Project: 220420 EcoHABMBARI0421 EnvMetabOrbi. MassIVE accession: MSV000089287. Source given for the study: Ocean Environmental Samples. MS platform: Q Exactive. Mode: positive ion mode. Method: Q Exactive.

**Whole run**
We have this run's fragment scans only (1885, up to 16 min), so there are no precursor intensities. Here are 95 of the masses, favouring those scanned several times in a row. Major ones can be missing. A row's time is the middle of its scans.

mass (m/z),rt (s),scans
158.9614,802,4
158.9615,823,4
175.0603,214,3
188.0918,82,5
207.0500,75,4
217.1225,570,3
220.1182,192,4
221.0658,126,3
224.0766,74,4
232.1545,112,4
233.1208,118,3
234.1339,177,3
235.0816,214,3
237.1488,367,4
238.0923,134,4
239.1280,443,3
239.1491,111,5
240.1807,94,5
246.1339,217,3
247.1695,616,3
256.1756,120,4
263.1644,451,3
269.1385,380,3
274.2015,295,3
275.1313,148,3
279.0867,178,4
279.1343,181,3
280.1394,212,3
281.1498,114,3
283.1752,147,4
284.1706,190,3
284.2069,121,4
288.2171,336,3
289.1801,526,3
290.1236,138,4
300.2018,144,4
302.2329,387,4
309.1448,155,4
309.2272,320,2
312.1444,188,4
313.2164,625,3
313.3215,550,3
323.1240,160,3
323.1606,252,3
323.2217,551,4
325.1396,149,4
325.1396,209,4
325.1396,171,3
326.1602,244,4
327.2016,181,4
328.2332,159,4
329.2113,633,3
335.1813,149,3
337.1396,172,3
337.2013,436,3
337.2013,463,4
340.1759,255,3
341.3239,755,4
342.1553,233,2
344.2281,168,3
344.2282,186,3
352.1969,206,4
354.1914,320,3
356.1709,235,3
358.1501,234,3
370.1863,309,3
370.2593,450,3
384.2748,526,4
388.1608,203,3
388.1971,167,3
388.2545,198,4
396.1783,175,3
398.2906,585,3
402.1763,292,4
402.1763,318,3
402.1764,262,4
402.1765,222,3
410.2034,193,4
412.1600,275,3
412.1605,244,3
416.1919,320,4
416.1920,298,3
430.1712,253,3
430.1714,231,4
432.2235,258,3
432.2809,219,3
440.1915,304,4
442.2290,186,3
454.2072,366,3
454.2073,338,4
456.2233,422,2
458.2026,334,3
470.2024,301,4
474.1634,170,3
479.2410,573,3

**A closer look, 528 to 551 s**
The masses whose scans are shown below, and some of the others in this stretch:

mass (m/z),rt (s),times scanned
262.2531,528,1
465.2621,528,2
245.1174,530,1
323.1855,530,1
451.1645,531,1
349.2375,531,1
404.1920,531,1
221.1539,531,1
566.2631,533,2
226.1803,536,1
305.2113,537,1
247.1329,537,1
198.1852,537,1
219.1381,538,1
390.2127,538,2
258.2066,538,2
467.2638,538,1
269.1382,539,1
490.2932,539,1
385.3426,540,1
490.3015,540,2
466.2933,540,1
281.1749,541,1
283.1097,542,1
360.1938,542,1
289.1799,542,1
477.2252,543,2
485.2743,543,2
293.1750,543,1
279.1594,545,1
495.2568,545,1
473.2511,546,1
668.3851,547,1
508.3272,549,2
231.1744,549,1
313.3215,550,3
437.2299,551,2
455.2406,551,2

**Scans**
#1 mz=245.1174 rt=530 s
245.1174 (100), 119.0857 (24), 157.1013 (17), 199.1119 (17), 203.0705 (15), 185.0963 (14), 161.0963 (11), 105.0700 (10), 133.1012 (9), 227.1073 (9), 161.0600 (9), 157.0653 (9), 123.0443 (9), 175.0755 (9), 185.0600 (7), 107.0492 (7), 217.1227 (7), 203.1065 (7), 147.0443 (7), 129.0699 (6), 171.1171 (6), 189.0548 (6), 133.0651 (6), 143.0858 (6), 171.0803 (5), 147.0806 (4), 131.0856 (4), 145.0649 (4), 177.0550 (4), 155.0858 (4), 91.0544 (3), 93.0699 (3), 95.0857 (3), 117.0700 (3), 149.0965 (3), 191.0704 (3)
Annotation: Composition C15H17O3+; not identified further.
Peak formulas, by exact mass: 91.0544 C7H7+ | 93.0699 C7H9+ | 95.0857 C7H11+ | 105.0700 C8H9+ | 107.0492 C7H7O+ | 117.0700 C9H9+ | 119.0857 C9H11+ | 123.0443 C7H7O2+ | 129.0699 C10H9+ | 131.0856 C10H11+ | 133.0651 C9H9O+ | 133.1012 C10H13+ | 143.0858 C11H11+ | 145.0649 C10H9O+ | 147.0443 C9H7O2+ | 147.0806 C10H11O+ | 149.0965 C10H13O+ | 155.0858 C12H11+ | 157.0653 C11H9O+ | 157.1013 C12H13+ | 161.0600 C10H9O2+ | 161.0963 C11H13O+ | 171.0803 C12H11O+ | 171.1171 C13H15+ | 175.0755 C11H11O2+ | 177.0550 C10H9O3+ | 185.0600 C12H9O2+ | 185.0963 C13H13O+ | 189.0548 C11H9O3+ | 191.0704 C11H11O3+ | 199.1119 C14H15O+ | 203.0705 C12H11O3+ | 203.1065 C13H15O2+ | 217.1227 C14H17O2+ | 227.1073 C15H15O2+ | 245.1174 C15H17O3+ precursor

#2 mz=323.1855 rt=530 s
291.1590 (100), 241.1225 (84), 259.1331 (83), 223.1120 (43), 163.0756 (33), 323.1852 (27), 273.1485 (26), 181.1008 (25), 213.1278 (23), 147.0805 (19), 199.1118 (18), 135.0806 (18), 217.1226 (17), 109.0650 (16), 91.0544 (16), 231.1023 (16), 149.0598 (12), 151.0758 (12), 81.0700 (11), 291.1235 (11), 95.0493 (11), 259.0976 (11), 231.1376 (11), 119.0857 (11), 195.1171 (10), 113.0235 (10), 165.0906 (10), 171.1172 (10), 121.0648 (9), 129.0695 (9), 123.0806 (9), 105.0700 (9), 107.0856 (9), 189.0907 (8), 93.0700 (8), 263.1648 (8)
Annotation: Likely formula C18H26O5 ([M+H]+, ion C18H27O5+).
Peak formulas, by exact mass: 81.0700 C6H9+ | 91.0544 C7H7+ | 93.0700 C7H9+ | 95.0493 C6H7O+ | 105.0700 C8H9+ | 107.0856 C8H11+ | 109.0650 C7H9O+ | 113.0235 C5H5O3+ | 119.0857 C9H11+ | 121.0648 C8H9O+ | 123.0806 C8H11O+ | 129.0695 C10H9+ | 135.0806 C9H11O+ | 147.0805 C10H11O+ | 149.0598 C9H9O2+ | 151.0758 C9H11O2+ | 163.0756 C10H11O2+ | 165.0906 C10H13O2+ | 171.1172 C13H15+ | 189.0907 C12H13O2+ | 195.1171 C15H15+ | 213.1278 C15H17O+ | 217.1226 C14H17O2+ | 223.1120 C16H15O+ | 231.1376 C15H19O2+ | 241.1225 C16H17O2+ | 259.1331 C16H19O3+ | 263.1648 C16H23O3+ | 273.1485 C17H21O3+ | 291.1590 C17H23O4+ | 323.1852 C18H27O5+ precursor

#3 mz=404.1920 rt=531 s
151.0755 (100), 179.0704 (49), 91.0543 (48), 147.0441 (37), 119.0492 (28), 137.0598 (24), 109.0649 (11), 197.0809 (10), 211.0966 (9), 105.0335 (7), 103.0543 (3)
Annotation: Likely formula C18H26O9 ([M+NH4]+, ion C18H30NO9+).
Peak formulas, by exact mass: 91.0543 C7H7+ | 105.0335 C7H5O+ | 109.0649 C7H9O+ | 119.0492 C8H7O+ | 137.0598 C8H9O2+ | 147.0441 C9H7O2+ | 151.0755 C9H11O2+ | 179.0704 C10H11O3+ | 197.0809 C10H13O4+ | 211.0966 C11H15O4+

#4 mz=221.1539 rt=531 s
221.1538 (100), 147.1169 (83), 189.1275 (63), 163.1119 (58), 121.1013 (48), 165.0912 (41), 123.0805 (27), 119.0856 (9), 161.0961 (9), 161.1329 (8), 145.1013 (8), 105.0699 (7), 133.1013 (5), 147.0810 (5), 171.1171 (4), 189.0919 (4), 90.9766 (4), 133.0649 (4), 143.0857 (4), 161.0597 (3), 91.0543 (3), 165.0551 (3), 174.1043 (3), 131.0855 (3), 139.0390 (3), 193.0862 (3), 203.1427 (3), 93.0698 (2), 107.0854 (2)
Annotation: Composition C14H21O2+; not identified further.
Peak formulas, by exact mass: 91.0543 C7H7+ | 105.0699 C8H9+ | 119.0856 C9H11+ | 121.1013 C9H13+ | 123.0805 C8H11O+ | 133.0649 C9H9O+ | 133.1013 C10H13+ | 143.0857 C11H11+ | 145.1013 C11H13+ | 147.0810 C10H11O+ | 147.1169 C11H15+ | 161.0961 C11H13O+ | 161.1329 C12H17+ | 163.1119 C11H15O+ | 165.0912 C10H13O2+ | 171.1171 C13H15+ | 189.1275 C13H17O+ | 221.1538 C14H21O2+ precursor

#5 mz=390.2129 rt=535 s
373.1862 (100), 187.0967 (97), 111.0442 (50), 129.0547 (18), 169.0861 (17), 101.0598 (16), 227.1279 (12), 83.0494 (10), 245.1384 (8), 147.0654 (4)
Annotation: Composition C18H32NO8+; not identified further. Class: Carboxylic acids and derivatives.
Peak formulas, by exact mass: 83.0494 C5H7O+ | 101.0598 C5H9O2+ | 111.0442 C6H7O2+ | 129.0547 C6H9O3+ | 147.0654 C6H11O4+ | 169.0861 C9H13O3+ | 187.0967 C9H15O4+ | 227.1279 C12H19O4+ | 245.1384 C12H21O5+ | 373.1862 C18H29O8+

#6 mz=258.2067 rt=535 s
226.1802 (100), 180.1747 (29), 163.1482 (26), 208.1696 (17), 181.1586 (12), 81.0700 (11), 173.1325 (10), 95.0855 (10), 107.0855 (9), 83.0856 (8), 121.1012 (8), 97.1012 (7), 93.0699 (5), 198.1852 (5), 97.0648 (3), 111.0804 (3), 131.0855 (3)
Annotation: Composition C14H28NO3+; not identified further. Class: Fatty Acyls.
Peak formulas, by exact mass: 81.0700 C6H9+ | 83.0856 C6H11+ | 93.0699 C7H9+ | 95.0855 C7H11+ | 97.1012 C7H13+ | 107.0855 C8H11+ | 121.1012 C9H13+ | 163.1482 C12H19+ | 173.1325 C13H17+ | 180.1747 C12H22N+ | 181.1586 C12H21O+ | 198.1852 C12H24NO+ | 208.1696 C13H22NO+ | 226.1802 C13H24NO2+

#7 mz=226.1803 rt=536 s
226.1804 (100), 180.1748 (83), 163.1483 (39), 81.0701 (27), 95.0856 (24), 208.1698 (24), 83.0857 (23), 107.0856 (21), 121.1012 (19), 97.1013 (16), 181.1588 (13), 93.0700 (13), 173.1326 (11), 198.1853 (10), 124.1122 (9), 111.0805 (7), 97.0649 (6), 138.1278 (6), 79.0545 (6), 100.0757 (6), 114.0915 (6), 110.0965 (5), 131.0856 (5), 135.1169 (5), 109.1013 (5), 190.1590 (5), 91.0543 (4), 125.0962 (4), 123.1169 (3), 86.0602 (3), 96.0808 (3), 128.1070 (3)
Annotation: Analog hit: Brassylic acid | O=C(O)CCCCCCCCCCCC(=O)O | [M+H-H2O]+ | delta -0.9840 | +HN -O. That gives C13H24NO2+. Most simply O replaced by NH (such as acid to amide), position undetermined. Treat the relationship as a lead only.
Peak formulas, by exact mass: 79.0545 C6H7+ | 81.0701 C6H9+ | 83.0857 C6H11+ | 91.0543 C7H7+ | 93.0700 C7H9+ | 95.0856 C7H11+ | 96.0808 C6H10N+ | 97.0649 C6H9O+ | 97.1013 C7H13+ | 100.0757 C5H10NO+ | 107.0856 C8H11+ | 109.1013 C8H13+ | 110.0965 C7H12N+ | 111.0805 C7H11O+ | 114.0915 C6H12NO+ | 121.1012 C9H13+ | 123.1169 C9H15+ | 124.1122 C8H14N+ | 125.0962 C8H13O+ | 128.1070 C7H14NO+ | 131.0856 C10H11+ | 135.1169 C10H15+ | 138.1278 C9H16N+ | 163.1483 C12H19+ | 173.1326 C13H17+ | 180.1748 C12H22N+ | 181.1588 C12H21O+ | 190.1590 C13H20N+ | 208.1698 C13H22NO+ | 226.1804 C13H24NO2+ precursor

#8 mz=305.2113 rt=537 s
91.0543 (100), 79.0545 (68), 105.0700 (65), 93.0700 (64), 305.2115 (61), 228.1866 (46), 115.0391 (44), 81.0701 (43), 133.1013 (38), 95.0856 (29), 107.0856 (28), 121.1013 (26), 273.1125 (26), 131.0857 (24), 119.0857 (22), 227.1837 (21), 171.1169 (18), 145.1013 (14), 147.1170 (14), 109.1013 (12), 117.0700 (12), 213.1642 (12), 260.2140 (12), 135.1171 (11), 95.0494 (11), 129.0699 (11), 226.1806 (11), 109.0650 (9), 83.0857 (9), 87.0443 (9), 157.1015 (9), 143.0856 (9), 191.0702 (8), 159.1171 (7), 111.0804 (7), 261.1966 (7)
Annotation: Tentatively the lipid MG 16:4 (C19H30O4, [M+H-H2O]+).
Peak formulas, by exact mass: 79.0545 C6H7+ | 81.0701 C6H9+ | 83.0857 C6H11+ | 87.0443 C4H7O2+ | 91.0543 C7H7+ | 93.0700 C7H9+ | 95.0494 C6H7O+ | 95.0856 C7H11+ | 105.0700 C8H9+ | 107.0856 C8H11+ | 109.0650 C7H9O+ | 109.1013 C8H13+ | 111.0804 C7H11O+ | 115.0391 C5H7O3+ | 117.0700 C9H9+ | 119.0857 C9H11+ | 121.1013 C9H13+ | 129.0699 C10H9+ | 131.0857 C10H11+ | 133.1013 C10H13+ | 135.1171 C10H15+ | 143.0856 C11H11+ | 145.1013 C11H13+ | 147.1170 C11H15+ | 157.1015 C12H13+ | 159.1171 C12H15+ | 171.1169 C13H15+ | 191.0702 C11H11O3+ | 213.1642 C16H21+ | 228.1866 C17H24+• | 260.2140 C18H28O+• | 305.2115 C19H29O3+ precursor

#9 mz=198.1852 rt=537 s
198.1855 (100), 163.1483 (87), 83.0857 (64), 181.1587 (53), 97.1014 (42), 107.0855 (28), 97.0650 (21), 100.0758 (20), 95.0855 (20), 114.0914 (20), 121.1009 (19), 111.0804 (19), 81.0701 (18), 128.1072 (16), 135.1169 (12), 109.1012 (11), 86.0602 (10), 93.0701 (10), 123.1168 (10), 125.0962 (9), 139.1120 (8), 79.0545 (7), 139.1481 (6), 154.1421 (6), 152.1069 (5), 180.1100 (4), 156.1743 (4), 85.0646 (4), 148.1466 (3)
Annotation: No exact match. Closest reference: 3-hydroxylauric acid, CCCCCCCCCC(O)CC(=O)O ([M+H-H2O]+ 199.1693), shifted by -0.9840 (+HN -O). Ion formula C12H24NO+. Likely change: O replaced by NH (such as acid to amide).
Peak formulas, by exact mass: 79.0545 C6H7+ | 81.0701 C6H9+ | 83.0857 C6H11+ | 85.0646 C5H9O+ | 86.0602 C4H8NO+ | 93.0701 C7H9+ | 95.0855 C7H11+ | 97.0650 C6H9O+ | 97.1014 C7H13+ | 100.0758 C5H10NO+ | 107.0855 C8H11+ | 109.1012 C8H13+ | 111.0804 C7H11O+ | 114.0914 C6H12NO+ | 121.1009 C9H13+ | 123.1168 C9H15+ | 125.0962 C8H13O+ | 128.1072 C7H14NO+ | 135.1169 C10H15+ | 139.1120 C9H15O+ | 139.1481 C10H19+ | 163.1483 C12H19+ | 181.1587 C12H21O+ | 198.1855 C12H24NO+ precursor

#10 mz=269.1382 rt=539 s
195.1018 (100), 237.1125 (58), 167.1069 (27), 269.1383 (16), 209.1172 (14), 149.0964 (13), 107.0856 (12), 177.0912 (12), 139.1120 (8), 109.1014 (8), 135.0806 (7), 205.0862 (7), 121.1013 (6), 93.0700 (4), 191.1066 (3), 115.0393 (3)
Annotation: Likely formula C14H20O5 ([M+H]+, ion C14H21O5+).
Peak formulas, by exact mass: 107.0856 C8H11+ | 109.1014 C8H13+ | 121.1013 C9H13+ | 135.0806 C9H11O+ | 139.1120 C9H15O+ | 149.0964 C10H13O+ | 167.1069 C10H15O2+ | 177.0912 C11H13O2+ | 195.1018 C11H15O3+ | 205.0862 C12H13O3+ | 209.1172 C12H17O3+ | 237.1125 C13H17O4+ | 269.1383 C14H21O5+ precursor

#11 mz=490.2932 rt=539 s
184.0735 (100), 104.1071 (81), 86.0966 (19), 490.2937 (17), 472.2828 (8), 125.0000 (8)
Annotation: LPC 16:3, C24H44NO7P, [M+H]+; lysophosphatidylcholine by its class-specific fragments.
Peak formulas, by exact mass: 86.0966 C5H12N+ | 104.1071 C5H14NO+ | 125.0000 C2H6O4P+ | 184.0735 C5H15NO4P+ | 472.2828 C24H43NO6P+ | 490.2937 C24H45NO7P+ precursor

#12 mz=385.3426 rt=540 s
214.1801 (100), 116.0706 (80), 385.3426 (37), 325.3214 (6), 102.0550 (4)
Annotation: Likely formula C22H44N2O3 ([M+H]+, ion C22H45N2O3+). Class: Organonitrogen compounds.
Peak formulas, by exact mass: 102.0550 C4H8NO2+ | 116.0706 C5H10NO2+ | 214.1801 C12H24NO2+ | 325.3214 C20H41N2O+ | 385.3426 C22H45N2O3+ precursor

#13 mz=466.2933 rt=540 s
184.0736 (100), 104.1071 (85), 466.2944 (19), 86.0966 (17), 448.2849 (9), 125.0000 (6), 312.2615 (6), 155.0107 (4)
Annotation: LPC 14:1, C22H44NO7P, [M+H]+; lysophosphatidylcholine by its class-specific fragments.
Peak formulas, by exact mass: 86.0966 C5H12N+ | 104.1071 C5H14NO+ | 125.0000 C2H6O4P+ | 184.0736 C5H15NO4P+ | 466.2944 C22H45NO7P+ precursor

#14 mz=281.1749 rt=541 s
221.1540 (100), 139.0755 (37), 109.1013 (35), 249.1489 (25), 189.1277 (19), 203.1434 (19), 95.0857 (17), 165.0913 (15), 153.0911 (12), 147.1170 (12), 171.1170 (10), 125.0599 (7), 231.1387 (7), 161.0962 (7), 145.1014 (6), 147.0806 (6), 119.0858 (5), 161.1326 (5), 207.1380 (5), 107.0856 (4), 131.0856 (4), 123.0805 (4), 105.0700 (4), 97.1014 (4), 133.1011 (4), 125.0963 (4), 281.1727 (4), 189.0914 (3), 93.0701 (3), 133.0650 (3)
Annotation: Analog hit: Canangalia H | COC(=O)C=C(C)CCC1C(C)(O)CCC(O)C1(C)C | [M+H-2H2O]+ | delta +31.9898 | +O2. Ion formula C16H25O4+. Treat the relationship as a lead only.
Peak formulas, by exact mass: 93.0701 C7H9+ | 95.0857 C7H11+ | 105.0700 C8H9+ | 107.0856 C8H11+ | 109.1013 C8H13+ | 119.0858 C9H11+ | 123.0805 C8H11O+ | 125.0599 C7H9O2+ | 133.0650 C9H9O+ | 133.1011 C10H13+ | 139.0755 C8H11O2+ | 145.1014 C11H13+ | 147.0806 C10H11O+ | 147.1170 C11H15+ | 153.0911 C9H13O2+ | 161.0962 C11H13O+ | 161.1326 C12H17+ | 165.0913 C10H13O2+ | 207.1380 C13H19O2+ | 221.1540 C14H21O2+ | 231.1387 C15H19O2+ | 249.1489 C15H21O3+ | 281.1727 C16H25O4+ precursor

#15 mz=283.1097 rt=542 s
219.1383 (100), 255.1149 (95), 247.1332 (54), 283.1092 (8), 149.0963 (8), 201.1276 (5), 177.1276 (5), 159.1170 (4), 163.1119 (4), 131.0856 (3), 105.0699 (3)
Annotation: Best ion formula, uncertain: C15H20ClO3+.
Peak formulas, by exact mass: 149.0963 C10H13O+ | 177.1276 C12H17O+ | 201.1276 C14H17O+ | 219.1383 C14H19O2+ | 247.1332 C15H19O3+ | 255.1149 C14H20ClO2+ | 283.1092 C15H20ClO3+ precursor

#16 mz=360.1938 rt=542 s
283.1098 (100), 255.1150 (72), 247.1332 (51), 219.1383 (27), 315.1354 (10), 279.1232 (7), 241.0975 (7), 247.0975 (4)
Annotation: Formula candidates: C17H31NO5P+, score 0.63. Top candidate: [M+H]+ of C17H30NO5P. If C17H31NO5P+: assigned product ions: 315.1354 C15H24O5P+, 283.1098 C14H20O4P+, 255.1150 C13H20O3P+, 219.1383 C14H19O2+.

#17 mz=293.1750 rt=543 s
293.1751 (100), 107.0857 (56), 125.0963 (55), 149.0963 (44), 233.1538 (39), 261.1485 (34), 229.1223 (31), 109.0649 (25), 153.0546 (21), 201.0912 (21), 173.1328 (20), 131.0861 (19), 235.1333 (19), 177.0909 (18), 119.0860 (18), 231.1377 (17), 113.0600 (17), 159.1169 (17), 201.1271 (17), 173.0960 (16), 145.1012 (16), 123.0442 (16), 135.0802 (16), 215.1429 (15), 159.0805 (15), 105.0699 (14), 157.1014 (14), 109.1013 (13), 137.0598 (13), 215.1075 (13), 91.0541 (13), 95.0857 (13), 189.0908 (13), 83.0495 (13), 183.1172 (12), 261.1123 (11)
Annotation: Composition C17H25O4+; not identified further.
Peak formulas, by exact mass: 83.0495 C5H7O+ | 91.0541 C7H7+ | 95.0857 C7H11+ | 105.0699 C8H9+ | 107.0857 C8H11+ | 109.0649 C7H9O+ | 109.1013 C8H13+ | 113.0600 C6H9O2+ | 119.0860 C9H11+ | 123.0442 C7H7O2+ | 125.0963 C8H13O+ | 131.0861 C10H11+ | 135.0802 C9H11O+ | 137.0598 C8H9O2+ | 145.1012 C11H13+ | 149.0963 C10H13O+ | 153.0546 C8H9O3+ | 157.1014 C12H13+ | 159.0805 C11H11O+ | 159.1169 C12H15+ | 173.0960 C12H13O+ | 173.1328 C13H17+ | 177.0909 C11H13O2+ | 183.1172 C14H15+ | 189.0908 C12H13O2+ | 201.1271 C14H17O+ | 215.1075 C14H15O2+ | 215.1429 C15H19O+ | 229.1223 C15H17O2+ | 231.1377 C15H19O2+ | 233.1538 C15H21O2+ | 235.1333 C14H19O3+ | 261.1485 C16H21O3+ | 293.1751 C17H25O4+ precursor

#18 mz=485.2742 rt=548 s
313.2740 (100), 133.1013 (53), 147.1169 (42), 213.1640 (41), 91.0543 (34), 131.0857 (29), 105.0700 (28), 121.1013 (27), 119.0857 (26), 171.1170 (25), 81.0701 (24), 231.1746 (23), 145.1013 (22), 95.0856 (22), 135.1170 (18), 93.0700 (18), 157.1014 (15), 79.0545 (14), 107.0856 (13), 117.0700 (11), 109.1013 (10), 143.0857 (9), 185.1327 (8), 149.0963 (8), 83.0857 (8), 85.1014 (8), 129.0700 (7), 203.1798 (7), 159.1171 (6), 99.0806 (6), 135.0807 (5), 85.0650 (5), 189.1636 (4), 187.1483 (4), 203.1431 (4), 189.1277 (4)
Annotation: Tentatively the lipid MGMG 16:4 (C25H40O9, [M+H]+). This scan alone may not settle the call.
Peak formulas, by exact mass: 79.0545 C6H7+ | 81.0701 C6H9+ | 83.0857 C6H11+ | 85.0650 C5H9O+ | 85.1014 C6H13+ | 91.0543 C7H7+ | 93.0700 C7H9+ | 95.0856 C7H11+ | 99.0806 C6H11O+ | 105.0700 C8H9+ | 107.0856 C8H11+ | 109.1013 C8H13+ | 117.0700 C9H9+ | 119.0857 C9H11+ | 121.1013 C9H13+ | 129.0700 C10H9+ | 131.0857 C10H11+ | 133.1013 C10H13+ | 135.0807 C9H11O+ | 135.1170 C10H15+ | 143.0857 C11H11+ | 145.1013 C11H13+ | 147.1169 C11H15+ | 149.0963 C10H13O+ | 157.1014 C12H13+ | 159.1171 C12H15+ | 171.1170 C13H15+ | 185.1327 C14H17+ | 187.1483 C14H19+ | 189.1636 C14H21+ | 203.1431 C14H19O+ | 203.1798 C15H23+ | 213.1640 C16H21+ | 231.1746 C16H23O+ | 313.2740 C19H37O3+

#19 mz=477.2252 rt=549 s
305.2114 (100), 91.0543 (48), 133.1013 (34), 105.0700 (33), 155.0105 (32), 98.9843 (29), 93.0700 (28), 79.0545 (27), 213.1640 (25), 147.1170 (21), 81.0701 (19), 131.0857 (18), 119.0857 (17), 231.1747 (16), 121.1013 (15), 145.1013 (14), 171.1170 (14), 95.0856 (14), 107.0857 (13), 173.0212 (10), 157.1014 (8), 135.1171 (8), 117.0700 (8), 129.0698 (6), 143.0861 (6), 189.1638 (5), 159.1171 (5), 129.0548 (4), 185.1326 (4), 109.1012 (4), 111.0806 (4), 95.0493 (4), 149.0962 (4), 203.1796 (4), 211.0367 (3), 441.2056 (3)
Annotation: Probably LPG 16:4, C22H37O9P, as [M+H]+.
Peak formulas, by exact mass: 79.0545 C6H7+ | 81.0701 C6H9+ | 91.0543 C7H7+ | 93.0700 C7H9+ | 95.0493 C6H7O+ | 95.0856 C7H11+ | 98.9843 H4O4P+ | 105.0700 C8H9+ | 107.0857 C8H11+ | 109.1012 C8H13+ | 111.0806 C7H11O+ | 117.0700 C9H9+ | 119.0857 C9H11+ | 121.1013 C9H13+ | 129.0548 C6H9O3+ | 129.0698 C10H9+ | 131.0857 C10H11+ | 133.1013 C10H13+ | 135.1171 C10H15+ | 143.0861 C11H11+ | 145.1013 C11H13+ | 147.1170 C11H15+ | 155.0105 C3H8O5P+ | 157.1014 C12H13+ | 159.1171 C12H15+ | 171.1170 C13H15+ | 173.0212 C3H10O6P+ | 185.1326 C14H17+ | 189.1638 C14H21+ | 213.1640 C16H21+ | 231.1747 C16H23O+ | 305.2114 C19H29O3+

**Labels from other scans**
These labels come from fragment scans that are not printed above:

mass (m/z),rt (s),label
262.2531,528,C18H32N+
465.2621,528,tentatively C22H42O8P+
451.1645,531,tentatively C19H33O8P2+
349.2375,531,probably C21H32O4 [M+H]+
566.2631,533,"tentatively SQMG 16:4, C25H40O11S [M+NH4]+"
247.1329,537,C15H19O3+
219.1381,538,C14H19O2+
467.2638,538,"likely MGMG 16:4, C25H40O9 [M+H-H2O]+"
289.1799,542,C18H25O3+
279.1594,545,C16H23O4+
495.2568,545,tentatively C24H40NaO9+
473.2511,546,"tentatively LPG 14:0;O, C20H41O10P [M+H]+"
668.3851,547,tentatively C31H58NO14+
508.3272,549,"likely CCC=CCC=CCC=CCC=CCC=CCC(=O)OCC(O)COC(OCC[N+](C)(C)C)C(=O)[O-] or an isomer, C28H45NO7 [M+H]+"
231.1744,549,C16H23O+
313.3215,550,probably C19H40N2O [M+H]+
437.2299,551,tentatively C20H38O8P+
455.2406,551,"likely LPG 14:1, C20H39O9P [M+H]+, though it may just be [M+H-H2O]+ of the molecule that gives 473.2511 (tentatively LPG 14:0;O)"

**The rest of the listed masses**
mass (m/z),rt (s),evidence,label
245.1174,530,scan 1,C15H17O3+
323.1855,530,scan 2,probably C18H26O5 [M+H]+
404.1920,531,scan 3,probably C18H26O9 [M+NH4]+
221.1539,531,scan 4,C14H21O2+
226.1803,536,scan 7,C13H24NO2+
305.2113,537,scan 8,"tentatively MG 16:4, C19H30O4 [M+H-H2O]+"
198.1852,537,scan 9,C12H24NO+
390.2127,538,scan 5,C18H32NO8+
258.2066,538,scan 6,C14H28NO3+
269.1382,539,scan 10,probably C14H20O5 [M+H]+
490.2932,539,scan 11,"LPC 16:3, C24H44NO7P [M+H]+"
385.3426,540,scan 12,probably C22H44N2O3 [M+H]+
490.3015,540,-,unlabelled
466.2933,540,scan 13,"LPC 14:1, C22H44NO7P [M+H]+"
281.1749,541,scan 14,C16H25O4+
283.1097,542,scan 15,tentatively C15H20ClO3+
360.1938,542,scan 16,unlabelled
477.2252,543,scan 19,"likely LPG 16:4, C22H37O9P [M+H]+"
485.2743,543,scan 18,"tentatively MGMG 16:4, C25H40O9 [M+H]+"
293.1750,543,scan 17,C17H25O4+